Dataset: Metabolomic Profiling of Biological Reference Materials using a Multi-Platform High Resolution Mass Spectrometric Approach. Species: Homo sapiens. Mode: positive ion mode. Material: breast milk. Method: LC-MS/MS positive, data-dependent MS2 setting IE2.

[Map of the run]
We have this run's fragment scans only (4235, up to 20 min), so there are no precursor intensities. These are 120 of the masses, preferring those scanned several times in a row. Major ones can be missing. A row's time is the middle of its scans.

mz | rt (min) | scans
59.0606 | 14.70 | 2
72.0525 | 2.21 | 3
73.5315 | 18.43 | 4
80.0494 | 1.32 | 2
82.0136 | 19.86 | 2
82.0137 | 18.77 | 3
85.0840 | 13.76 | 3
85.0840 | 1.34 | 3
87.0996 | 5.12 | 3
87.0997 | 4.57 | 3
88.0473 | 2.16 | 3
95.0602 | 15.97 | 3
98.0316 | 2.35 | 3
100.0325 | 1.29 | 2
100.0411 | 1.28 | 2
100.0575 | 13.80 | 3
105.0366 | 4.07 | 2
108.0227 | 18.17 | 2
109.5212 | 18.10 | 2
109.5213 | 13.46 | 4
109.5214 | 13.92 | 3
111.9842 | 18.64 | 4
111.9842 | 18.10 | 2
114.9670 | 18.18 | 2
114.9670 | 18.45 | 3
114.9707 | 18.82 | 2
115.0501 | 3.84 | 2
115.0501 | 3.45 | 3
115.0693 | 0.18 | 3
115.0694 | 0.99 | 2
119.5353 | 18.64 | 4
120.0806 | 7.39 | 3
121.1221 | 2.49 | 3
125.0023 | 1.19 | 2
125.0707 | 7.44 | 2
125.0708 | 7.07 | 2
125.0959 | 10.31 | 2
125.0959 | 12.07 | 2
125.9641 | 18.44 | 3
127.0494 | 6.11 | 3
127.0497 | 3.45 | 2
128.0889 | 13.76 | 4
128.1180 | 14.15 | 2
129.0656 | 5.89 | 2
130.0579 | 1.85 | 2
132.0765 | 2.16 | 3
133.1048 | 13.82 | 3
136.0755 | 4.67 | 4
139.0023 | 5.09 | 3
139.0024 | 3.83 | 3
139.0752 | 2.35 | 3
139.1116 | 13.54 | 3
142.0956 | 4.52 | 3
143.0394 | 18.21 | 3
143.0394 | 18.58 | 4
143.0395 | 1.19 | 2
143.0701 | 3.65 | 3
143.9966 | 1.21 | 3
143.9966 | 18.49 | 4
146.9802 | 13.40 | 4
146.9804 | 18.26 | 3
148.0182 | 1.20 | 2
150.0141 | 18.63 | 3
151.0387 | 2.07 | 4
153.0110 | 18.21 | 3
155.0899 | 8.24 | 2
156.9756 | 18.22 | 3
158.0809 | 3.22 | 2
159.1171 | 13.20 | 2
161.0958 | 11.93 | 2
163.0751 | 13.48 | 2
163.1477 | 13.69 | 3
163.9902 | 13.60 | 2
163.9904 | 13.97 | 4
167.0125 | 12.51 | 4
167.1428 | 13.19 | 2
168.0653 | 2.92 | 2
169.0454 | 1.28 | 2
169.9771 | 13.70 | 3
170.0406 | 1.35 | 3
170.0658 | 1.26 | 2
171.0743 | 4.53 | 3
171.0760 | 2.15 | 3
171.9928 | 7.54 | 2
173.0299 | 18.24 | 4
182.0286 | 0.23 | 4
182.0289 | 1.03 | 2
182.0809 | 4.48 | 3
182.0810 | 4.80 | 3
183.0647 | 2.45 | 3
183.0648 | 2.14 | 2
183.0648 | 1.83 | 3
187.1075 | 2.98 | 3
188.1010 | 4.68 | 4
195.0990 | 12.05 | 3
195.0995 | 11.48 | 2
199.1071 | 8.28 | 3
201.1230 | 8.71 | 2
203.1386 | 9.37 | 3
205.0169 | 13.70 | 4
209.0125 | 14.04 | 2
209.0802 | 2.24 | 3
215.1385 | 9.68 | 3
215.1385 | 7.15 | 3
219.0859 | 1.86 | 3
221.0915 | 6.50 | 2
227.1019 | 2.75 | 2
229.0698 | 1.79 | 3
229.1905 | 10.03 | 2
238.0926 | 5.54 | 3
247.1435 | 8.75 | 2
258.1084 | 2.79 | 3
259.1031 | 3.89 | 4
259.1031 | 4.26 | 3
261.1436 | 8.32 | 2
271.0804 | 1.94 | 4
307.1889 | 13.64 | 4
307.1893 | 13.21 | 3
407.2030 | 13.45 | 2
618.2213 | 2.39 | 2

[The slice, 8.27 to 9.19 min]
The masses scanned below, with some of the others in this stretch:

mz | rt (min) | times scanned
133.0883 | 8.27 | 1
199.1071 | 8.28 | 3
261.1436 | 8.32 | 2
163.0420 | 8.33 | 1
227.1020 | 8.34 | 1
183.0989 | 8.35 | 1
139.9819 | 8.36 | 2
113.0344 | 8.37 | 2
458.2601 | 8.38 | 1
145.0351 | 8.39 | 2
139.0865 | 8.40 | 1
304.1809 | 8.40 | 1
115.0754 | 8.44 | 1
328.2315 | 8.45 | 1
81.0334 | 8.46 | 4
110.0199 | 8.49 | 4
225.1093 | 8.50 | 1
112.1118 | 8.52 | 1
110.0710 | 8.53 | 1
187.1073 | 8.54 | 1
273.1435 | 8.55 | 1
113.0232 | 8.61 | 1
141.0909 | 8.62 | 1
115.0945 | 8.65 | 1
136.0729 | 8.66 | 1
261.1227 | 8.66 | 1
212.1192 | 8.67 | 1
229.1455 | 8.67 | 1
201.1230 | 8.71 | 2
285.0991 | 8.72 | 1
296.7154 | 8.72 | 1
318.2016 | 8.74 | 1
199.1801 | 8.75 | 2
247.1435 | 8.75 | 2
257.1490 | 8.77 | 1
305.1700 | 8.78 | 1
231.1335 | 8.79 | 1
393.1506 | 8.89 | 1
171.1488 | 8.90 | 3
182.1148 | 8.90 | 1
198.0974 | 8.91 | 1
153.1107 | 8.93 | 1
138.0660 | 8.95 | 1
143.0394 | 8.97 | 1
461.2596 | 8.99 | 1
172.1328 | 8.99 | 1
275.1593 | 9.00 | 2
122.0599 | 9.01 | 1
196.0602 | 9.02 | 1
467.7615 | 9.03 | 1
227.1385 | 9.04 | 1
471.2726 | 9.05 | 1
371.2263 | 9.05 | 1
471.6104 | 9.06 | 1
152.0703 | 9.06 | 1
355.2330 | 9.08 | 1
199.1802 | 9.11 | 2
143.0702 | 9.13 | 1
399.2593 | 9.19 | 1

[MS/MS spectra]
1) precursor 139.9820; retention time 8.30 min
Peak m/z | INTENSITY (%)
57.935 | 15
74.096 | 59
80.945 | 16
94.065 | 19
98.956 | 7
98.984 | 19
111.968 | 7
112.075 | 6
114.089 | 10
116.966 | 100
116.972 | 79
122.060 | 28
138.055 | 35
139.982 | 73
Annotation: Reads as inorganic or metal-containing ion. Confidence 0.80.

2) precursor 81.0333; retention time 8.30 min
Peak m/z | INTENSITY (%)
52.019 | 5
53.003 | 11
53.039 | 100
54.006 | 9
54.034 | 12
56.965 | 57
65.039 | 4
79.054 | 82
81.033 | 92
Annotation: Ion formula C5H5O+; adduct and structure open.

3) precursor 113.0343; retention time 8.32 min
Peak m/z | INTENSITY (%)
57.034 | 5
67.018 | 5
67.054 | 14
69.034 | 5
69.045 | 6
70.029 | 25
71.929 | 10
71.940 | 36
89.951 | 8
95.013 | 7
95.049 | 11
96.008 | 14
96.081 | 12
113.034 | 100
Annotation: Ion C4H5N2O2+, likely [M+H]+ of C4H4N2O2; structure open.

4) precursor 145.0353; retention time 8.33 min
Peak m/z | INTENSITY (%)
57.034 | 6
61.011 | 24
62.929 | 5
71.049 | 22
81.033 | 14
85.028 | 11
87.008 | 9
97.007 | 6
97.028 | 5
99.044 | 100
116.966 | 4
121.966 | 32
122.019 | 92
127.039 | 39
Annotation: By mass alone: 99.044 C5H7O2+, 97.028 C5H5O2+, 87.008 C3H3O3+, 85.028 C4H5O2+, 81.033 C5H5O+, 71.049 C4H7O+. No confident formula. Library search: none.

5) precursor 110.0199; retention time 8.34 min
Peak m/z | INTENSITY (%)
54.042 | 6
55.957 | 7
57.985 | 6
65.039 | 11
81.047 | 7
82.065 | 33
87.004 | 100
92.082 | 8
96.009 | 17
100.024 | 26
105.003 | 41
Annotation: Reads as inorganic or metal-containing ion. This scan alone may not settle the call. Confidence 0.90.

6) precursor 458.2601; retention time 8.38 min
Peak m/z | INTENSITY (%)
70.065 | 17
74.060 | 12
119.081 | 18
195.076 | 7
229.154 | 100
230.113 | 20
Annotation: Ion formula C20H36N5O7+; adduct and structure open. Confidence 0.99.
Fragment ions: m/z 230.113 C9H16N3O4+ | m/z 229.154 C11H21N2O3+ | m/z 195.076 C9H11N2O3+ | m/z 119.081 C4H11N2O2+ | m/z 74.060 C3H8NO+ | m/z 70.065 C4H8N+

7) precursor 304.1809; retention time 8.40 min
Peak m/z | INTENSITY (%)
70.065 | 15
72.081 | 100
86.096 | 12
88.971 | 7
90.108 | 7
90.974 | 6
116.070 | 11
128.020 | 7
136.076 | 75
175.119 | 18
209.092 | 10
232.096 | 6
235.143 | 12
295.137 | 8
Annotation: By mass alone: 86.096 C5H12N+, 72.081 C4H10N+, 70.065 C4H8N+. No confident formula. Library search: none.

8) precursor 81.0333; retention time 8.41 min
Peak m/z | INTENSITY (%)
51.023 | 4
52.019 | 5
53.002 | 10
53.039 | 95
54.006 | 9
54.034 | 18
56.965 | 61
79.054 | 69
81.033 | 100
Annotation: Ion formula C5H5O+; adduct and structure open.

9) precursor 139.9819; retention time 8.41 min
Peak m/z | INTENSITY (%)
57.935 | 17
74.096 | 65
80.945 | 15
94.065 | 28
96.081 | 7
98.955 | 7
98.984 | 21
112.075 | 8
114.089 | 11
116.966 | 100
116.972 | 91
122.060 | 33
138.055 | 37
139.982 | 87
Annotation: Reads as inorganic or metal-containing ion. Confidence 0.80.

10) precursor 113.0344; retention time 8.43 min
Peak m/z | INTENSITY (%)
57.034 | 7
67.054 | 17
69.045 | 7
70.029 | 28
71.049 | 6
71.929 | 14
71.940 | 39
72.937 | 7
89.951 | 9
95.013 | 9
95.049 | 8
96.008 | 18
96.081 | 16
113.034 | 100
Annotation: Ion C4H5N2O2+, likely [M+H]+ of C4H4N2O2; structure open.

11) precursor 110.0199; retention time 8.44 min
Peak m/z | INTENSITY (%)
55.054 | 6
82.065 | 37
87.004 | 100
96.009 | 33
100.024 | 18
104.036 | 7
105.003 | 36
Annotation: Reads as inorganic or metal-containing ion. This scan alone may not settle the call. Confidence 0.90.

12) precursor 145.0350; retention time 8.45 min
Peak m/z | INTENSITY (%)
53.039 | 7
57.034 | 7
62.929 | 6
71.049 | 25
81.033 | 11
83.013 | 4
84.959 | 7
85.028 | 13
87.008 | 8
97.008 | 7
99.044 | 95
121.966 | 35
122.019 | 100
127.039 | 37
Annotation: By mass alone: 99.044 C5H7O2+, 87.008 C3H3O3+, 85.028 C4H5O2+, 71.049 C4H7O+. No confident formula. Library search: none.

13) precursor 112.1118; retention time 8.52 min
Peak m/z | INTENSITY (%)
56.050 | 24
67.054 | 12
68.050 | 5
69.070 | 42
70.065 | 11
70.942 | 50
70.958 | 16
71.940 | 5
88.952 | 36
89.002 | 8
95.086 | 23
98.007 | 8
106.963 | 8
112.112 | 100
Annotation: Ion formula C7H14N+; adduct and structure open.

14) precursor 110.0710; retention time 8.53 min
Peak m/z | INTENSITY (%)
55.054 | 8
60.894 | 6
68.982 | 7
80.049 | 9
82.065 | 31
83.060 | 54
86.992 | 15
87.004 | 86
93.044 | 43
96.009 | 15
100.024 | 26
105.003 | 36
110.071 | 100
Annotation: Ion formula probably C5H8N3+. This spectrum alone may not be enough to confirm it.

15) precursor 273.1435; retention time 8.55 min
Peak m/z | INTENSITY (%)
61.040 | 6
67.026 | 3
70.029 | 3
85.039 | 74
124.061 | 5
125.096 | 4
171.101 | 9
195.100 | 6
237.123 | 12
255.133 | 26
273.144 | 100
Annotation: Ion formula probably C12H21N2O5+. This scan alone may not settle the call. Confidence 0.53.
Fragment ions: m/z 273.144 C12H21N2O5+ precursor | m/z 255.133 C12H19N2O4+ (H2O lost) | m/z 237.123 C12H17N2O3+ (2 H2O lost) | m/z 195.100 C11H15O3+ (CH6N2O2 lost) | m/z 171.101 C9H15O3+ | m/z 125.096 C8H13O+ | m/z 124.061 C3H10NO4+ | m/z 85.039 C3H5N2O+ | m/z 70.029 C3H4NO+

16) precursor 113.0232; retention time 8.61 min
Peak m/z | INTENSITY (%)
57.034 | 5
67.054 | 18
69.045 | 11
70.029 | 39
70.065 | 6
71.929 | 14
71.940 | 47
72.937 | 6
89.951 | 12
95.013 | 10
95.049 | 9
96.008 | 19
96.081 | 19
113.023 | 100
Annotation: Losses from the precursor: H2O to 95.013. By mass alone: 95.013 C5H3O2+, 57.034 C3H5O+. No confident formula. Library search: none.

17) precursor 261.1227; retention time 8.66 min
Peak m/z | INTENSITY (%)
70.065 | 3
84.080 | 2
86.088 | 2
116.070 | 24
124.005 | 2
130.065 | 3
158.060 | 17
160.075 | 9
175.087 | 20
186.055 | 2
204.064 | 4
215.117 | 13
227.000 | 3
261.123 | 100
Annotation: Ion C14H17N2O3+, likely [M+H]+ of C14H16N2O3; structure open. Confidence 0.86. Class: Carboxylic acids and derivatives.
Candidates for C14H16N2O3 [M+H]+, with the chance of each: CC1(C)NC(C(=O)O)CC12C(O)=Nc1ccccc12 (in silico) 0.13 | CCC1NC(C(=O)O)CC12C(=O)Nc1ccccc12 (in silico) 0.05 | none of these 0.82
Fragment ions: m/z 261.123 C14H17N2O3+ precursor | m/z 215.117 C13H15N2O+ (CH2O2 lost) | m/z 186.055 C11H8NO2+ (C3H9NO lost) | m/z 175.087 C10H11N2O+ (C4H6O2 lost) | m/z 160.075 C10H10NO+ | m/z 158.060 C10H8NO+ | m/z 130.065 C9H8N+ | m/z 116.070 C5H10NO2+ | m/z 84.080 C5H10N+ | m/z 70.065 C4H8N+

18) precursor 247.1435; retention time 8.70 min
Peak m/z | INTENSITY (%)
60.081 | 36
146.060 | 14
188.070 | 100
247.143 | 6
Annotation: Ion formula C14H19N2O2+; adduct and structure open. Confidence 1.00. Class: Carboxylic acids and derivatives.
Fragment ions: m/z 247.143 C14H19N2O2+ precursor | m/z 188.070 C11H10NO2+ (C3H9N lost) | m/z 146.060 C9H8NO+ | m/z 60.081 C3H10N+

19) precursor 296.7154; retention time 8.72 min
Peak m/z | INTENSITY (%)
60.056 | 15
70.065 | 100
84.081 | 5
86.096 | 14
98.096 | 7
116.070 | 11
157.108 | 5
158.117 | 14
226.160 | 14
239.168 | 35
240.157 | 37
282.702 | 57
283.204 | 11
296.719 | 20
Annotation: By mass alone: 86.096 C5H12N+, 84.081 C5H10N+, 70.065 C4H8N+. Commonly read as 70.065 (proline immonium), though other structures fit. No confident formula. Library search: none.

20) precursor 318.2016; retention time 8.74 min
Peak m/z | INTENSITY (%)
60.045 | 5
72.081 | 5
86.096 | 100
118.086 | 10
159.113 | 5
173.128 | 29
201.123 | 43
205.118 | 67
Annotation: Ion C14H28N3O5+, likely [M+H]+ of C14H27N3O5; structure open. Confidence 1.00.
Candidates for C14H27N3O5 [M+H]+, with the chance of each: Ile-Ser-Val, CCC(C)C(N)C(=O)NC(CO)C(=O)NC(C(=O)O)C(C)C 0.44 | none of these 0.56
Fragment ions: m/z 205.118 C8H17N2O4+ | m/z 201.123 C9H17N2O3+ | m/z 173.128 C8H17N2O2+ | m/z 159.113 C7H15N2O2+ | m/z 118.086 C5H12NO2+ | m/z 86.096 C5H12N+ | m/z 72.081 C4H10N+ | m/z 60.045 C2H6NO+

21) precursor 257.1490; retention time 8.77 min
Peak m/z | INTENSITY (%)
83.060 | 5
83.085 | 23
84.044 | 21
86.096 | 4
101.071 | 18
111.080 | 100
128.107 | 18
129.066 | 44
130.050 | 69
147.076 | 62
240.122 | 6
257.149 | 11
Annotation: Ion C12H21N2O4+, likely [M+H]+ of C12H20N2O4; structure open. Confidence 0.74. Class: Carboxylic acids and derivatives.
Candidates for C12H20N2O4 [M+H]+, with the chance of each: N(2)-[(2E)-3-methylhex-2-enoyl]-glutamine, CCCC(C)=CC(=O)NC(CCC(N)=O)C(=O)O 0.17 | 5-amino-2-(hept-2-enoylamino)-5-oxopentanoic acid, CCCCC=CC(=O)NC(CCC(N)=O)C(=O)O (in silico) 0.06 | none of these 0.77
Fragment ions: m/z 257.149 C12H21N2O4+ precursor | m/z 240.122 C12H18NO4+ (NH3 lost) | m/z 147.076 C5H11N2O3+ | m/z 130.050 C5H8NO3+ | m/z 129.066 C5H9N2O2+ | m/z 128.107 C7H14NO+ | m/z 111.080 C7H11O+ | m/z 101.071 C4H9N2O+ | m/z 86.096 C5H12N+ | m/z 84.044 C4H6NO+ | m/z 83.085 C6H11+ | m/z 83.060 C4H7N2+

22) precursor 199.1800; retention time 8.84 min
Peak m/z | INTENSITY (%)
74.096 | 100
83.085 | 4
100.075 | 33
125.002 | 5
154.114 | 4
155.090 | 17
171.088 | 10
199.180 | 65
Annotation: Ion C11H23N2O+, likely [M+H]+ of C11H22N2O; structure open. Confidence 0.96. Class: Organic carbonic acids and derivatives.
Candidates for C11H22N2O [M+H]+, with the chance of each: 3-cyclohexyl-1,1-diethylurea, CCN(CC)C(=O)NC1CCCCC1 0.19 | 3-(cyclopentylmethyl)-1,1-diethylurea, CCN(CC)C(=O)NCC1CCCC1 0.04 | none of these 0.77
Fragment ions: m/z 199.180 C11H23N2O+ precursor | m/z 100.075 C5H10NO+ (C6H13N lost) | m/z 83.085 C6H11+ | m/z 74.096 C4H12N+

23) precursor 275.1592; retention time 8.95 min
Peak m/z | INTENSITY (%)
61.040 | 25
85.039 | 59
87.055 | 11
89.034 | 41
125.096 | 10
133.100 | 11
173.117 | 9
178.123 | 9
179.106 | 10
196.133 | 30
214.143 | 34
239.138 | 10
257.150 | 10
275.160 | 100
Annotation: Ion formula probably C12H23N2O5+. Confidence 0.54.
Fragment ions: m/z 275.160 C12H23N2O5+ precursor | m/z 257.150 C12H21N2O4+ (H2O lost) | m/z 239.138 C12H19N2O3+ (2 H2O lost) | m/z 214.143 C11H20NO3+ (CH3NO2 lost) | m/z 196.133 C11H18NO2+ (CH5NO3 lost) | m/z 179.106 C11H15O2+ | m/z 178.123 C11H16NO+ | m/z 173.117 C9H17O3+ | m/z 133.100 C10H13+ | m/z 125.096 C8H13O+ | m/z 89.034 C2H5N2O2+ | m/z 87.055 C3H7N2O+ | m/z 85.039 C3H5N2O+

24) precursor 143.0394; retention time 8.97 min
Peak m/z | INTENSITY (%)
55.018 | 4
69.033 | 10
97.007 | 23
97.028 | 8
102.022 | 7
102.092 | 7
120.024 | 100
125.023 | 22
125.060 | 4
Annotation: By mass alone: 69.033 C4H5O+. No confident formula. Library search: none.

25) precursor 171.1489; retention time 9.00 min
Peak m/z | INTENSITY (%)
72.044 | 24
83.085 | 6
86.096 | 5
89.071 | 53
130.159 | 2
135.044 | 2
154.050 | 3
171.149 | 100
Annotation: Ion C9H19N2O+, likely [M+H]+ of C9H18N2O; structure open. Confidence 0.91.
Candidates for C9H18N2O [M+H]+, with the chance of each: 3-Cyclohexyl-1,1-dimethylurea, CN(C)C(=O)NC1CCCCC1 0.26 | none of these 0.74
Fragment ions: m/z 171.149 C9H19N2O+ precursor | m/z 89.071 C3H9N2O+ (C6H10 lost) | m/z 86.096 C5H12N+ (C4H7NO lost) | m/z 83.085 C6H11+ (C3H8N2O lost) | m/z 72.044 C3H6NO+ (C6H13N lost)

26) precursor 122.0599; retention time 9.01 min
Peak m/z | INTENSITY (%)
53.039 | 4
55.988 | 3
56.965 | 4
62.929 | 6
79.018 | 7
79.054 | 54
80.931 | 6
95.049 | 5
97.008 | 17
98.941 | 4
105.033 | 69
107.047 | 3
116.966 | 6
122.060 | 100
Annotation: Ion formula C7H8NO+; adduct and structure open. Confidence 1.00. Class: Benzene and substituted derivatives.
Fragment ions: m/z 122.060 C7H8NO+ precursor | m/z 105.033 C7H5O+ (NH3 lost) | m/z 95.049 C6H7O+ (HCN lost) | m/z 79.054 C6H7+ (HNCO lost) | m/z 79.018 C5H3O+ (C2H5N lost) | m/z 53.039 C4H5+ (C3H3NO lost)

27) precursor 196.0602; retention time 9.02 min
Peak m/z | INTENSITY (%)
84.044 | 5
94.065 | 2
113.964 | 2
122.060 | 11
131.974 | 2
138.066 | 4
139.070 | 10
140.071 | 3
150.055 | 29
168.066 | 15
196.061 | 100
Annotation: Ion formula C9H10NO4+; adduct and structure open. Confidence 1.00.
Fragment ions: m/z 196.061 C9H10NO4+ precursor | m/z 168.066 C8H10NO3+ (CO lost) | m/z 150.055 C8H8NO2+ (CH2O2 lost) | m/z 122.060 C7H8NO+ (C2H2O3 lost) | m/z 94.065 C6H8N+ | m/z 84.044 C4H6NO+

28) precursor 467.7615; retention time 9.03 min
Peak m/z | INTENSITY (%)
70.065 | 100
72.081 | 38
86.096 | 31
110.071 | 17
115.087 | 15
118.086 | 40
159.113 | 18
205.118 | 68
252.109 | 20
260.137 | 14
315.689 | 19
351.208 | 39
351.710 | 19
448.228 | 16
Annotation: By mass alone: 159.113 C7H15N2O2+, 118.086 C5H12NO2+, 115.087 C5H11N2O+, 110.071 C5H8N3+, 86.096 C5H12N+, 72.081 C4H10N+, 70.065 C4H8N+. Commonly read as 110.071 (histidine immonium), 86.096 (leucine or isoleucine immonium), 70.065 (proline immonium), though other structures fit. No confident formula. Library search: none.

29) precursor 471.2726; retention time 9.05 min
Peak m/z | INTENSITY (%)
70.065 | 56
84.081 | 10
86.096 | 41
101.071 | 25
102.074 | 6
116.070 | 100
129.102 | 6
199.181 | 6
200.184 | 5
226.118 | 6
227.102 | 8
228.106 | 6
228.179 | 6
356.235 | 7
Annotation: By mass alone: 129.102 C6H13N2O+, 116.070 C5H10NO2+, 101.071 C4H9N2O+, 86.096 C5H12N+, 84.081 C5H10N+, 70.065 C4H8N+. Commonly read as 86.096 (leucine or isoleucine immonium), 70.065 (proline immonium), though other structures fit. No confident formula. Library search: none.

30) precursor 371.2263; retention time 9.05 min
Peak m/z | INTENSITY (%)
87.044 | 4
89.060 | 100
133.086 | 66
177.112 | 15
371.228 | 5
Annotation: [M+H]+ of C16H34O9: Octaethylene glycol, OCCOCCOCCOCCOCCOCCOCCOCCO. Confidence 0.92. Class: Organooxygen compounds.
Candidates for C16H34O9 [M+H]+, with the chance of each: Octaethylene glycol, OCCOCCOCCOCCOCCOCCOCCOCCO 0.92 | none of these 0.08
Fragment ions: m/z 371.228 C16H35O9+ precursor | m/z 177.112 C8H17O4+ | m/z 133.086 C6H13O3+ | m/z 89.060 C4H9O2+ | m/z 87.044 C4H7O2+

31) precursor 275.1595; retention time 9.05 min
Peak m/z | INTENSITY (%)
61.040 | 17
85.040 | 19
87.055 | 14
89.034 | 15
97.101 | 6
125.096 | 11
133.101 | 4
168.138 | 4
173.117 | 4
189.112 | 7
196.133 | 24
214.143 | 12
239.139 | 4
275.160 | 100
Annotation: Ion formula probably C12H23N2O5+. Confidence 0.54.
Fragment ions: m/z 275.160 C12H23N2O5+ precursor | m/z 239.139 C12H19N2O3+ (2 H2O lost) | m/z 214.143 C11H20NO3+ (CH3NO2 lost) | m/z 196.133 C11H18NO2+ (CH5NO3 lost) | m/z 189.112 C9H17O4+ (C3H6N2O lost) | m/z 173.117 C9H17O3+ | m/z 168.138 C10H18NO+ | m/z 133.101 C10H13+ | m/z 125.096 C8H13O+ | m/z 97.101 C7H13+ | m/z 89.034 C2H5N2O2+ | m/z 87.055 C3H7N2O+ | m/z 85.040 C3H5N2O+

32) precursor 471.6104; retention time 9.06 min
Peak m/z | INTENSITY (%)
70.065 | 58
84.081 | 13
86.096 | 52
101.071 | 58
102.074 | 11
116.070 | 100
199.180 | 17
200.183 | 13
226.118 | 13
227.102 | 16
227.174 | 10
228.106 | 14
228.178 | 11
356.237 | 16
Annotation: By mass alone: 116.070 C5H10NO2+, 101.071 C4H9N2O+, 86.096 C5H12N+, 84.081 C5H10N+, 70.065 C4H8N+. Commonly read as 86.096 (leucine or isoleucine immonium), 70.065 (proline immonium), though other structures fit. No confident formula. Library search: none.

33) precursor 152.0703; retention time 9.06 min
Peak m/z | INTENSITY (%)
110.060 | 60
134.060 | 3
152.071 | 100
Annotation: Ion formula C8H10NO2+; adduct and structure open. Confidence 1.00.
Fragment ions: m/z 152.071 C8H10NO2+ precursor | m/z 134.060 C8H8NO+ (H2O lost) | m/z 110.060 C6H8NO+ (C2H2O lost)

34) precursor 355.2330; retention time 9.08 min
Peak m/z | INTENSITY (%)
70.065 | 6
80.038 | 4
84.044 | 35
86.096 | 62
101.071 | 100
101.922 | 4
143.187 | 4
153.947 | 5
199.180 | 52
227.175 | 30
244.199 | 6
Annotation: Ion formula probably C17H31N4O4+. Confidence 0.75.
Fragment ions: m/z 227.175 C12H23N2O2+ | m/z 199.180 C11H23N2O+ | m/z 101.071 C4H9N2O+ | m/z 86.096 C5H12N+ | m/z 84.044 C4H6NO+ | m/z 70.065 C4H8N+

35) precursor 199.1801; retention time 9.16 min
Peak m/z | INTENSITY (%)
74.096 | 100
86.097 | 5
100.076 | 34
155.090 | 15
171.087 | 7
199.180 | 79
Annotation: Ion C11H23N2O+, likely [M+H]+ of C11H22N2O; structure open. Confidence 0.97. Class: Organic carbonic acids and derivatives.
Candidates for C11H22N2O [M+H]+, with the chance of each: 3-cyclohexyl-1,1-diethylurea, CCN(CC)C(=O)NC1CCCCC1 0.20 | 3-(cyclopentylmethyl)-1,1-diethylurea, CCN(CC)C(=O)NCC1CCCC1 0.04 | none of these 0.76
Fragment ions: m/z 199.180 C11H23N2O+ precursor | m/z 100.076 C5H10NO+ (C6H13N lost) | m/z 86.097 C5H12N+ | m/z 74.096 C4H12N+

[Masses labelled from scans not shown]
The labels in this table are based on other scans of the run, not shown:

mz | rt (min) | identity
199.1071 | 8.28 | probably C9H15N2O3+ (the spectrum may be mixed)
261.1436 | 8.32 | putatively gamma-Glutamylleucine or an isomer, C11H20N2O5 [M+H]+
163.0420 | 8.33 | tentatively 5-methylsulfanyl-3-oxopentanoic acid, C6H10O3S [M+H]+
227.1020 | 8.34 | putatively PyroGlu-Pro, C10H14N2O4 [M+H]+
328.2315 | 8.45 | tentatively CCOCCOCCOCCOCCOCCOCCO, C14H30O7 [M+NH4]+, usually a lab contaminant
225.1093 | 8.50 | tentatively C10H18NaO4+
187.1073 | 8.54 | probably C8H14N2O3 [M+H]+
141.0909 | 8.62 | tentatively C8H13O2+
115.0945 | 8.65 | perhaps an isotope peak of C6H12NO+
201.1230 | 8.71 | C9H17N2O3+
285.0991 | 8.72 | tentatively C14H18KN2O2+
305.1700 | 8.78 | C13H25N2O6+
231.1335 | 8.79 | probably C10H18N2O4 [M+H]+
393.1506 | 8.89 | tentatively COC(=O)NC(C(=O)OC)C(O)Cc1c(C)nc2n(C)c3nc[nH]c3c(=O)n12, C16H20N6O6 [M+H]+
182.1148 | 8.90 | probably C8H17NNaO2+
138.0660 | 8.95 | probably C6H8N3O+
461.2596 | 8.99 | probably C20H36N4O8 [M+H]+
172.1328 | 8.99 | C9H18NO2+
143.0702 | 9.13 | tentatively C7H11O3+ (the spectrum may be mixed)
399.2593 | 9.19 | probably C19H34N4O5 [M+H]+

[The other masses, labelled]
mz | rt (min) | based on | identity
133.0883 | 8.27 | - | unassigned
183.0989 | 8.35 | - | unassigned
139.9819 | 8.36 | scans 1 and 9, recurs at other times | probably an inorganic or metal-containing ion (perhaps background, or a peak's tail)
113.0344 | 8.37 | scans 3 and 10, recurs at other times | probably C4H4N2O2 [M+H]+ (perhaps background, or a peak's tail)
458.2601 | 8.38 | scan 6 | C20H36N5O7+
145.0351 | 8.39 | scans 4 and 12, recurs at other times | unassigned (perhaps background, or a peak's tail)
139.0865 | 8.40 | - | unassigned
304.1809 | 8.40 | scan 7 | unassigned
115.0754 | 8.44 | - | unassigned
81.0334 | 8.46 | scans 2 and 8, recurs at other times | probably C5H5O+ (perhaps background, or a peak's tail)
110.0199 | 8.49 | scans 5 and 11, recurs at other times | probably an inorganic or metal-containing ion (perhaps background, or a peak's tail)
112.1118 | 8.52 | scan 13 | probably C7H14N+
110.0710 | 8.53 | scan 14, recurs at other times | tentatively C5H8N3+ (perhaps background, or a peak's tail)
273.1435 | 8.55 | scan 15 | tentatively C12H21N2O5+
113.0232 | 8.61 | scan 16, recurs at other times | unassigned (perhaps background, or a peak's tail)
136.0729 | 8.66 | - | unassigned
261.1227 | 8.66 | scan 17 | probably C14H16N2O3 [M+H]+
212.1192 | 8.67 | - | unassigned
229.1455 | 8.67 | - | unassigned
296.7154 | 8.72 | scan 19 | unassigned
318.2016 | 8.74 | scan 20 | probably C14H27N3O5 [M+H]+
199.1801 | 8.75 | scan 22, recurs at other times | probably C11H22N2O [M+H]+ (perhaps background, or a peak's tail)
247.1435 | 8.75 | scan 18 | C14H19N2O2+
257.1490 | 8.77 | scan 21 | probably C12H20N2O4 [M+H]+
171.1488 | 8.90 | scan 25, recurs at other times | probably C9H18N2O [M+H]+ (perhaps background, or a peak's tail)
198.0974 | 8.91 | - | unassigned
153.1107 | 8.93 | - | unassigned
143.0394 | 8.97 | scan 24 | unassigned
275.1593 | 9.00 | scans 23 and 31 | tentatively C12H23N2O5+
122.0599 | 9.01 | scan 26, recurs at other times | C7H8NO+ (perhaps background, or a peak's tail)
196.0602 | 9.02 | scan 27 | C9H10NO4+
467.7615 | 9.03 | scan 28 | unassigned
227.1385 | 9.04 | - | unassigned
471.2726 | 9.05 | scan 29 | unassigned
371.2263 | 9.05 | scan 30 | Octaethylene glycol, C16H34O9 [M+H]+, usually a lab contaminant
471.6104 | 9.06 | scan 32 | unassigned
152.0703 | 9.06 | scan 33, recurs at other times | C8H10NO2+ (perhaps background, or a peak's tail)
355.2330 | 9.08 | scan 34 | tentatively C17H31N4O4+
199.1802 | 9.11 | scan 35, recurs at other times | probably C11H22N2O [M+H]+ (perhaps background, or a peak's tail)